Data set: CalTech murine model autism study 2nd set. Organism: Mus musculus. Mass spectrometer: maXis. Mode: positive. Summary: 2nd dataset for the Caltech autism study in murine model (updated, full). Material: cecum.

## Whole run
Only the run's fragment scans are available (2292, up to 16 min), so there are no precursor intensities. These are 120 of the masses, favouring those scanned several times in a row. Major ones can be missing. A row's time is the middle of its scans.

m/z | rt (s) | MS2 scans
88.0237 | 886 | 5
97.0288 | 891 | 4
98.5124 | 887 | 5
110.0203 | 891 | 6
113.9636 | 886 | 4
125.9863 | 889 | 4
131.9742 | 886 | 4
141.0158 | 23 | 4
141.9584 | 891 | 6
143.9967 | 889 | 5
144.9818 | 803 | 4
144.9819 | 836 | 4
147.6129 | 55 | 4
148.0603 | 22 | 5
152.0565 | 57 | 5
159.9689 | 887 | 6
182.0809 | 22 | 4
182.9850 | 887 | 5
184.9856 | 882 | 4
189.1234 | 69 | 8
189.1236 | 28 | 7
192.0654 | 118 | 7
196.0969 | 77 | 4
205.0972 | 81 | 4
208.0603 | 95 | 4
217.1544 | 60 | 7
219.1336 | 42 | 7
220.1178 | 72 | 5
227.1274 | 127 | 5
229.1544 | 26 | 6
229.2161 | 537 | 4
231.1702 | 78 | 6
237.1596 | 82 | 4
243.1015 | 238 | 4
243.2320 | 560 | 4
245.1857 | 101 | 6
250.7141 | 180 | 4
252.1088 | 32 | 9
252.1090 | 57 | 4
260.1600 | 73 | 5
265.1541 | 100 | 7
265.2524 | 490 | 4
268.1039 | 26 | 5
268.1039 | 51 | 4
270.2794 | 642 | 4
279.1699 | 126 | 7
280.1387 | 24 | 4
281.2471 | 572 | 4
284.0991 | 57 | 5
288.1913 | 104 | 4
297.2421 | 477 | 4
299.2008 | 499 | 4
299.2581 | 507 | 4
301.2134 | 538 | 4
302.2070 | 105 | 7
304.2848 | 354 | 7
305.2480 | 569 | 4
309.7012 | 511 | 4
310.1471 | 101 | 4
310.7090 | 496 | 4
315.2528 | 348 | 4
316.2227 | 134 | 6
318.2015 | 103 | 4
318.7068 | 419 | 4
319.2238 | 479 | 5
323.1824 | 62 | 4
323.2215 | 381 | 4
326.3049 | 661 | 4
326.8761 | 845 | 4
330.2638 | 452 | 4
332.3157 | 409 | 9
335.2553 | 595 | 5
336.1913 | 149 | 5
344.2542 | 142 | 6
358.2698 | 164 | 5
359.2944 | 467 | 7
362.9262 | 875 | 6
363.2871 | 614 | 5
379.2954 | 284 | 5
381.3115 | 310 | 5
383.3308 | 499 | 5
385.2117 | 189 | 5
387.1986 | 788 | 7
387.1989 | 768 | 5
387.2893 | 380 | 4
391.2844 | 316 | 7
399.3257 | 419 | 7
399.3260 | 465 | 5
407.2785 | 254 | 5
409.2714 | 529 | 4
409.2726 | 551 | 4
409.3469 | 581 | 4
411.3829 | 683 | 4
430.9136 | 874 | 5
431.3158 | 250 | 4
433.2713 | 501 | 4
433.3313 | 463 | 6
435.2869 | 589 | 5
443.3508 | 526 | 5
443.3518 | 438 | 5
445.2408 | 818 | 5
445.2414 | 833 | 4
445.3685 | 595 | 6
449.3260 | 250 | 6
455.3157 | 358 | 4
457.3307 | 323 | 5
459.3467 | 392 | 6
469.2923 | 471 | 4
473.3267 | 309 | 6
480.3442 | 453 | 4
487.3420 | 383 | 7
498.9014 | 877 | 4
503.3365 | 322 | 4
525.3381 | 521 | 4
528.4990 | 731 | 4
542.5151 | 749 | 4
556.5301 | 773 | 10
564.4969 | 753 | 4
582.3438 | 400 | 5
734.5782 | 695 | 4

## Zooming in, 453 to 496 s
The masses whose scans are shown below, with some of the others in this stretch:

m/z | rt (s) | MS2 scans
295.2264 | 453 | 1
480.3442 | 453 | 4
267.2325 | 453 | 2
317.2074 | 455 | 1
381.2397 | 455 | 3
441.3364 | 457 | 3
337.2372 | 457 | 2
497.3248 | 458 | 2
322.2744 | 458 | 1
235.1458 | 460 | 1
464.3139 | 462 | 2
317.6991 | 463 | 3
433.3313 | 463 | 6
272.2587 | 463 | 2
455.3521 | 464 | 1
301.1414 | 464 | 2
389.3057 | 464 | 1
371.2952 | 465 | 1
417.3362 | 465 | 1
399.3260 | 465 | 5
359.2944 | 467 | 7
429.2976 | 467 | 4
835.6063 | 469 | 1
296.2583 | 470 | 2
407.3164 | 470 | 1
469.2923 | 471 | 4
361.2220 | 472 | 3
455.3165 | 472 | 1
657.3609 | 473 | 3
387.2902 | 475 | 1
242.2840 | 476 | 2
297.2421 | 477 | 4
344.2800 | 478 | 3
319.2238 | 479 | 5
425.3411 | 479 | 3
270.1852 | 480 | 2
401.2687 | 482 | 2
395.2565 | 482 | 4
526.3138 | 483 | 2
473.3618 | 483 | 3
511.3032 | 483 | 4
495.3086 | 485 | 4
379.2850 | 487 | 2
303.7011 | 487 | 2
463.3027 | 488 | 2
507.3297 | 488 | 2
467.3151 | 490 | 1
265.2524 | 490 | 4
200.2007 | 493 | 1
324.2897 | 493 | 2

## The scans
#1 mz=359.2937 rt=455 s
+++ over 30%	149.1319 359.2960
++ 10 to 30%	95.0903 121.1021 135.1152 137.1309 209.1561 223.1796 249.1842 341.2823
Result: Neutral losses: H2O to 341.2823. Assigned product ions: 341.2823 C24H37O+, 249.1842 C16H25O2+, 149.1319 C11H17+, 121.1021 C9H13+. Tentative composition C24H39O2+.

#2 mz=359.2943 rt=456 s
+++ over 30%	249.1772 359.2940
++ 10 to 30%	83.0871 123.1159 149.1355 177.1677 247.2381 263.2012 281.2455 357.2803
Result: Neutral losses: C6H6 to 281.2455. The ion is C24H39O2+. This scan alone may not settle the call. Much of the strong signal is not assigned to this ion.

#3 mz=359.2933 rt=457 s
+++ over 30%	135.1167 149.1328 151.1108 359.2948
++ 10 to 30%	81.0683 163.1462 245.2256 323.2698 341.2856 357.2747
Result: Peaks explained: 151.1108 C10H15O+, 149.1328 C11H17+, 135.1167 C10H15+. Tentative composition C24H39O2+.

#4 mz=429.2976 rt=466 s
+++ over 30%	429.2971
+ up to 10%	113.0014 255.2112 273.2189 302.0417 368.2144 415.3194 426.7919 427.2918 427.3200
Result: The ion is C25H42NaO4+. This ion alone may not settle the call.

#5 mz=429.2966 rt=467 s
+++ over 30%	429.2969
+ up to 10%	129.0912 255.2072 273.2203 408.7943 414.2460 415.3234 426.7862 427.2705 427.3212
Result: The ion is C25H42NaO4+. This ion alone may not settle the call.

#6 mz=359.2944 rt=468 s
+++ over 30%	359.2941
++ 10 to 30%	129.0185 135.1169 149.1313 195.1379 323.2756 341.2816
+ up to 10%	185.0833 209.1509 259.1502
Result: Neutral losses: H2O to 341.2816. The ion is C24H39O2+. This scan alone may not settle the call.

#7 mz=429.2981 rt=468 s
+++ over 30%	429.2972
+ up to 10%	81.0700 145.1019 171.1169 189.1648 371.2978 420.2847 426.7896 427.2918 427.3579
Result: The ion is C25H42NaO4+. This ion alone may not settle the call.

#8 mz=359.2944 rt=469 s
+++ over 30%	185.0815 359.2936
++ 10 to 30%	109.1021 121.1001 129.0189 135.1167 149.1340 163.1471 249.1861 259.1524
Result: The ion is C24H39O2+. This scan alone may not settle the call.

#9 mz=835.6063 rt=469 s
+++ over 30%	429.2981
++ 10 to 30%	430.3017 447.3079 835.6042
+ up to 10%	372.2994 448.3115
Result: Tentative composition C50H84NaO8+. Confidence 0.69.

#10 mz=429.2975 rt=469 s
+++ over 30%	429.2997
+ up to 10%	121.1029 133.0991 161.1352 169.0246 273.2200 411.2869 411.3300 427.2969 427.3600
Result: Neutral losses: H2O to 411.2869. The ion is C25H42NaO4+. This ion alone may not settle the call.

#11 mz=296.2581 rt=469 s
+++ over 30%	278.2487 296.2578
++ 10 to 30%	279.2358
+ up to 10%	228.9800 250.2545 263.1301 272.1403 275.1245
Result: Neutral losses: H2O to 278.2487. Assigned ions: 278.2487 C18H32NO+, 250.2545 C17H32N+. The ion is C18H34NO2+. Confidence 1.00.

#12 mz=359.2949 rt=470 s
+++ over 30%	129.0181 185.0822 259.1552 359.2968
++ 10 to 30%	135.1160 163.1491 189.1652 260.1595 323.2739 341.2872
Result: Neutral losses: 2 H2O to 323.2739. Assigned ions: 189.1652 C14H21+, 163.1491 C12H19+, 135.1160 C10H15+. The ion is C24H39O2+. Much of the strong signal is not assigned to this ion.

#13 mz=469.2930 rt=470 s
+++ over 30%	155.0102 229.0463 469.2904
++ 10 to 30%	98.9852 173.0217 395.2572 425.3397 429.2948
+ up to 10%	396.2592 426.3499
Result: Fragments: 229.0463 C6H14O7P+, 155.0102 C3H8O5P+, 98.9852 H4O4P+. Tentatively the lipid LPG O-16:1 (C22H45O8P, [M+H]+). Confidence 0.58.

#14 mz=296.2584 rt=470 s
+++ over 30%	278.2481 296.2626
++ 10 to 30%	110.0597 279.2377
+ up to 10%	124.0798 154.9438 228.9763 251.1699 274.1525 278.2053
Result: Neutral losses: H2O to 278.2481. Peaks explained: 278.2481 C18H32NO+, 110.0597 C6H8NO+. The ion is C18H34NO2+. Confidence 0.99.

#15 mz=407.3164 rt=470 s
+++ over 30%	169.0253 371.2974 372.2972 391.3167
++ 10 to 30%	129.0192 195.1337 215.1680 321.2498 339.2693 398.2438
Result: Fragment formulas: 371.2974 C25H39O2+, 339.2693 C24H35O+, 129.0192 C5H5O4+. C25H43O4+; most likely C25H42O4 as [M+H]+. No structure assigned. Much of the strong signal is not assigned to this ion.

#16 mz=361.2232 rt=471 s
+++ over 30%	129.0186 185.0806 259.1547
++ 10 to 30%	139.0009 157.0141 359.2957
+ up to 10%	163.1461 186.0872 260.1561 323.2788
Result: Assigned product ions: 259.1547 C13H23O5+, 185.0806 C9H13O4+, 157.0141 C6H5O5+, 129.0186 C5H5O4+. [M+H]+ of C18H32O7, probably Tributyl citrate, CCCCOC(=O)CC(O)(CC(=O)OCCCC)C(=O)OCCCC. Confidence 0.83.
Possible structures for C18H32O7 [M+H]+ (probability):
- 0.83 Tributyl citrate, CCCCOC(=O)CC(O)(CC(=O)OCCCC)C(=O)OCCCC
- 0.17 none of these

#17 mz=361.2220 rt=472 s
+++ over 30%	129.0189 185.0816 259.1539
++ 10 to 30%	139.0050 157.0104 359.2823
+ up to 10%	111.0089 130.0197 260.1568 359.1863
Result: Tentatively Tributyl citrate, CCCCOC(=O)CC(O)(CC(=O)OCCCC)C(=O)OCCCC (C18H32O7, [M+H]+). This scan alone may not settle the call. Confidence 0.54.
Possible structures for C18H32O7 [M+H]+ (probability):
- 0.54 Tributyl citrate, CCCCOC(=O)CC(O)(CC(=O)OCCCC)C(=O)OCCCC
- 0.06 tris(2-methylpropyl) 2-hydroxypropane-1,2,3-tricarboxylate, CC(C)COC(=O)CC(O)(CC(=O)OCC(C)C)C(=O)OCC(C)C
- 0.06 CCCCOC(=O)CC(O)(CC(=O)OCC(C)C)C(=O)OCCCC
- 0.34 none of these

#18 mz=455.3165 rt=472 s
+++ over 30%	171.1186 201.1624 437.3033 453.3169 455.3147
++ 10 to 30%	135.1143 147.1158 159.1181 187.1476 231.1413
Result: Neutral losses: H2O to 437.3033. Assigned product ions: 437.3033 C29H41O3+, 201.1624 C15H21+, 159.1181 C12H15+. The ion is C29H43O4+.

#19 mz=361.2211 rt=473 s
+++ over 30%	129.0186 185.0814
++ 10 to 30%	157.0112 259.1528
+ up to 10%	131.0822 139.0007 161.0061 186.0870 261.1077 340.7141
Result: Fragments: 259.1528 C13H23O5+, 185.0814 C9H13O4+, 129.0186 C5H5O4+. Tentatively Tributyl citrate, CCCCOC(=O)CC(O)(CC(=O)OCCCC)C(=O)OCCCC (C18H32O7, [M+H]+). Confidence 0.61. Class: Carboxylic acids and derivatives.
Possible structures for C18H32O7 [M+H]+ (probability):
- 0.61 Tributyl citrate, CCCCOC(=O)CC(O)(CC(=O)OCCCC)C(=O)OCCCC
- 0.11 tris(2-methylpropyl) 2-hydroxypropane-1,2,3-tricarboxylate, CC(C)COC(=O)CC(O)(CC(=O)OCC(C)C)C(=O)OCC(C)C
- 0.28 none of these

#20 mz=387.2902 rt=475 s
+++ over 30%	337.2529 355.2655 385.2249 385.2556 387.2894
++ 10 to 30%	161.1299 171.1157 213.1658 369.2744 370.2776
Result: Neutral losses: CH4O to 355.2655. Fragments: 355.2655 C24H35O2+, 337.2529 C24H33O+. The ion is C25H39O3+.

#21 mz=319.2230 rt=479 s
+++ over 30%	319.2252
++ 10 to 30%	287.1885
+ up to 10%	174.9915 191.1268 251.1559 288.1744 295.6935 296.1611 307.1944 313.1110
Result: Tentative composition C18H32NaO3+. This ion alone may not settle the call.

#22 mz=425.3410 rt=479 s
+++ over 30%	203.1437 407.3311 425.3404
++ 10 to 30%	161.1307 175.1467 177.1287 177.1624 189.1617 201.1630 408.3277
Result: Neutral losses: H2O to 407.3311. Fragments: 407.3311 C29H43O+, 203.1437 C14H19O+, 177.1287 C12H17O+. The ion is C29H45O2+.

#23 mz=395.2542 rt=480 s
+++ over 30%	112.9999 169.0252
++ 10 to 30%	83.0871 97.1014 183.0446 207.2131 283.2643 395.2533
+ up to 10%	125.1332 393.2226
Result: Low-mass fragments fit 125.1332 C9H17+, 97.1014 C7H13+. Candidate ion formulas, none certain: C19H40O6P+ 0.19. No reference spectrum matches.

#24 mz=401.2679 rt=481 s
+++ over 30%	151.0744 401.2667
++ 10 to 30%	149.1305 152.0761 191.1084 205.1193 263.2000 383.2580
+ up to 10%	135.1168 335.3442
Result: Neutral losses: H2O to 383.2580. Assigned ions: 383.2580 C25H35O3+, 263.2000 C17H27O2+, 151.0744 C9H11O2+, 135.1168 C10H15+. C25H37O4+; most likely C25H36O4 as [M+H]+. No structure assigned. Confidence 0.70.
Possible structures for C25H36O4 [M+H]+ (probability):
- 0.14 11'-carboxy-gamma-tocotrienol, CC(=CCCC1(C)CCc2cc(O)c(C)c(C)c2O1)CCC=C(C)CCC(=O)O
- 0.08 CCOC(=O)C(=CCCC(C)=CCc1cc(OC)ccc1OC)CCC=C(C)C
- 0.78 none of these

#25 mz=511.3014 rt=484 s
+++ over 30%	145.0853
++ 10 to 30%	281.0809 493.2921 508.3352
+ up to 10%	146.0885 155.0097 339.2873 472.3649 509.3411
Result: Neutral losses: H2O to 493.2921. Assigned product ions: 493.2921 C24H46O8P+, 339.2873 C21H39O3+, 145.0853 C7H13O3+. Tentative composition C24H48O9P+.

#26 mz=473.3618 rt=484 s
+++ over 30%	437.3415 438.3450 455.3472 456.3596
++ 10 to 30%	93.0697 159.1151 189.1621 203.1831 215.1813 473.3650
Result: Neutral losses: 2 H2O to 437.3415. The ion is C30H49O4+. This scan alone may not settle the call.

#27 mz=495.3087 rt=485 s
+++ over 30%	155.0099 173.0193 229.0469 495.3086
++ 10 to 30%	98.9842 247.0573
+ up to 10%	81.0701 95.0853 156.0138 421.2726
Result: Assigned product ions: 247.0573 C6H16O8P+, 229.0469 C6H14O7P+, 155.0099 C3H8O5P+, 98.9842 H4O4P+. Probably LPG O-18:2, C24H47O8P, as [M+H]+. Confidence 0.74.

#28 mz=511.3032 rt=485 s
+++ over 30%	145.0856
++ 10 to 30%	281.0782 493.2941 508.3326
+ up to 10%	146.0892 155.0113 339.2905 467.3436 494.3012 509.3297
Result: Neutral losses: H2O to 493.2941. Assigned ions: 493.2941 C24H46O8P+, 339.2905 C21H39O3+, 281.0782 C10H18O7P+, 155.0113 C3H8O5P+, 145.0856 C7H13O3+. Tentative composition C24H48O9P+.

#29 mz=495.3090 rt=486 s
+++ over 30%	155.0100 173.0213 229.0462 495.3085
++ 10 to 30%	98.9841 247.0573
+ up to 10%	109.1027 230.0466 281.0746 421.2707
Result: Fragment formulas: 247.0573 C6H16O8P+, 229.0462 C6H14O7P+, 173.0213 C3H10O6P+, 155.0100 C3H8O5P+. Probably LPG O-18:2, C24H47O8P, as [M+H]+. Confidence 0.75.

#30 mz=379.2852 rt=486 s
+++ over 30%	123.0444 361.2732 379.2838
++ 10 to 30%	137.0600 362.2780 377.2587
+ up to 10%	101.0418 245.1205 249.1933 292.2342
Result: Neutral losses: H2O to 361.2732. Tentative composition C23H39O4+. This scan alone may not settle the call. Confidence 0.81.

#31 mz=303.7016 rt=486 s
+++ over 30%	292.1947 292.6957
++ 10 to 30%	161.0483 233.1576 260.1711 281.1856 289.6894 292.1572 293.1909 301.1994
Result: No confident formula. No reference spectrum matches.

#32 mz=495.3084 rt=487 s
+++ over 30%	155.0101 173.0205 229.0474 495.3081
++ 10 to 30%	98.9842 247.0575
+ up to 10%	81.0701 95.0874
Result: Assigned product ions: 229.0474 C6H14O7P+, 173.0205 C3H10O6P+, 155.0101 C3H8O5P+. C24H48O8P+; most likely C24H47O8P as [M+H]+. No structure assigned. Confidence 0.96.

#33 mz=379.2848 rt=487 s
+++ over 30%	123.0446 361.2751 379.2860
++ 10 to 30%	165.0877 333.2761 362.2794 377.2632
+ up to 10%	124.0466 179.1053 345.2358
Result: Neutral losses: H2O to 361.2751. Tentative composition C23H39O4+. This scan alone may not settle the call. Confidence 0.82.

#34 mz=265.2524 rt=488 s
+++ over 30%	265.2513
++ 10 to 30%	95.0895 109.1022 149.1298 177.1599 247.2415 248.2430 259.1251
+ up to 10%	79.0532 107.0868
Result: Neutral losses: H2O to 247.2415. Fragment formulas: 247.2415 C18H31+, 109.1022 C8H13+, 107.0868 C8H11+, 79.0532 C6H7+. The ion is C18H33O+.

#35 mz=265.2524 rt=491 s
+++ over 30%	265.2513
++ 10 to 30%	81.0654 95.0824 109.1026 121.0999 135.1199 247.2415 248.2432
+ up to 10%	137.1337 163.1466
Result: Neutral losses: H2O to 247.2415. The ion is C18H33O+. This scan alone may not settle the call.

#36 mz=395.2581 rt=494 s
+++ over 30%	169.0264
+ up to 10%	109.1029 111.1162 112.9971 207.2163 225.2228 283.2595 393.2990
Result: Tentative composition C19H40O6P+. This scan alone may not settle the call. Confidence 0.64.

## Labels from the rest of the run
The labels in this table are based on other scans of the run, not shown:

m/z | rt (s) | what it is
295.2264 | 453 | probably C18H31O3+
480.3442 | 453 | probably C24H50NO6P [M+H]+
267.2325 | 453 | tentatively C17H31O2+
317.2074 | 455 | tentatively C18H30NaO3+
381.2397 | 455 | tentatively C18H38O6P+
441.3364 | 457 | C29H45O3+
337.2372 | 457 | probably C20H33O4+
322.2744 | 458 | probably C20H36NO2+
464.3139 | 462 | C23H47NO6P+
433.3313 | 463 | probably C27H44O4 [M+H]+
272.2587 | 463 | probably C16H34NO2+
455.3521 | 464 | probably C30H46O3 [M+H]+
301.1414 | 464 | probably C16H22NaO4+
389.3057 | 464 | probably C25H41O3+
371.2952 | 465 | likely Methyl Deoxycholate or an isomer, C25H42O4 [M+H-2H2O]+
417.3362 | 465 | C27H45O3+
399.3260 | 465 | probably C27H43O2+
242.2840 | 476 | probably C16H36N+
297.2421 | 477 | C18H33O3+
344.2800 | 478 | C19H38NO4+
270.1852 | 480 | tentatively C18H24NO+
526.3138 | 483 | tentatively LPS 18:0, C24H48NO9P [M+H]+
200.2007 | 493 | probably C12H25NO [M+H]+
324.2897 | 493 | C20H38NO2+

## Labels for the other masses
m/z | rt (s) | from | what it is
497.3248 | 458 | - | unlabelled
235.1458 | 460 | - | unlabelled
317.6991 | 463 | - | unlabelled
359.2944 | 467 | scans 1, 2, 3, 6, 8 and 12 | tentatively C24H39O2+
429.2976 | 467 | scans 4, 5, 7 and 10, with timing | probably [M+Na]+ of the molecule that gives 407.3164 (C25H42O4)
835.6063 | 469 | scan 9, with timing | probably [2M+Na]+ of the molecule that gives 371.2952 (likely Methyl Deoxycholate or an isomer)
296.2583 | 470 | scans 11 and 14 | C18H34NO2+
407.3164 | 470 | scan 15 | probably C25H42O4 [M+H]+ (the spectrum may be mixed)
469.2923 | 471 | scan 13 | tentatively LPG O-16:1, C22H45O8P [M+H]+
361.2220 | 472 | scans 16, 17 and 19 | likely Tributyl citrate, C18H32O7 [M+H]+, usually a lab contaminant
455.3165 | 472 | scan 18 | probably C29H43O4+
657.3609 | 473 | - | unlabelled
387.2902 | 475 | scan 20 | probably C25H39O3+
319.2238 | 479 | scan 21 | tentatively C18H32NaO3+
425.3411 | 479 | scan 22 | probably C29H45O2+
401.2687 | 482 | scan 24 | probably C25H36O4 [M+H]+
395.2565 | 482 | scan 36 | tentatively C19H40O6P+
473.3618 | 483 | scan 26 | probably C30H49O4+
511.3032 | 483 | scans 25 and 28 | tentatively C24H48O9P+
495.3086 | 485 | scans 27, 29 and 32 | likely LPG O-18:2, C24H47O8P [M+H]+
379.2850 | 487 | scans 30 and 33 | tentatively C23H39O4+
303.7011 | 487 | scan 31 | unlabelled
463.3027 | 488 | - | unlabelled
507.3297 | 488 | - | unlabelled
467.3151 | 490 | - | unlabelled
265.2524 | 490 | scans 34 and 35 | probably C18H33O+

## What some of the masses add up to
- At 465 s, 2 masses probably come from one molecule, likely Methyl Deoxycholate or an isomer (C25H42O4): 371.2952 [M+H-2H2O]+ and 835.6063 [2M+Na]+.
- At 470 s, 2 masses probably come from one molecule, C25H42O4: 407.3164 [M+H]+ and 429.2976 [M+Na]+.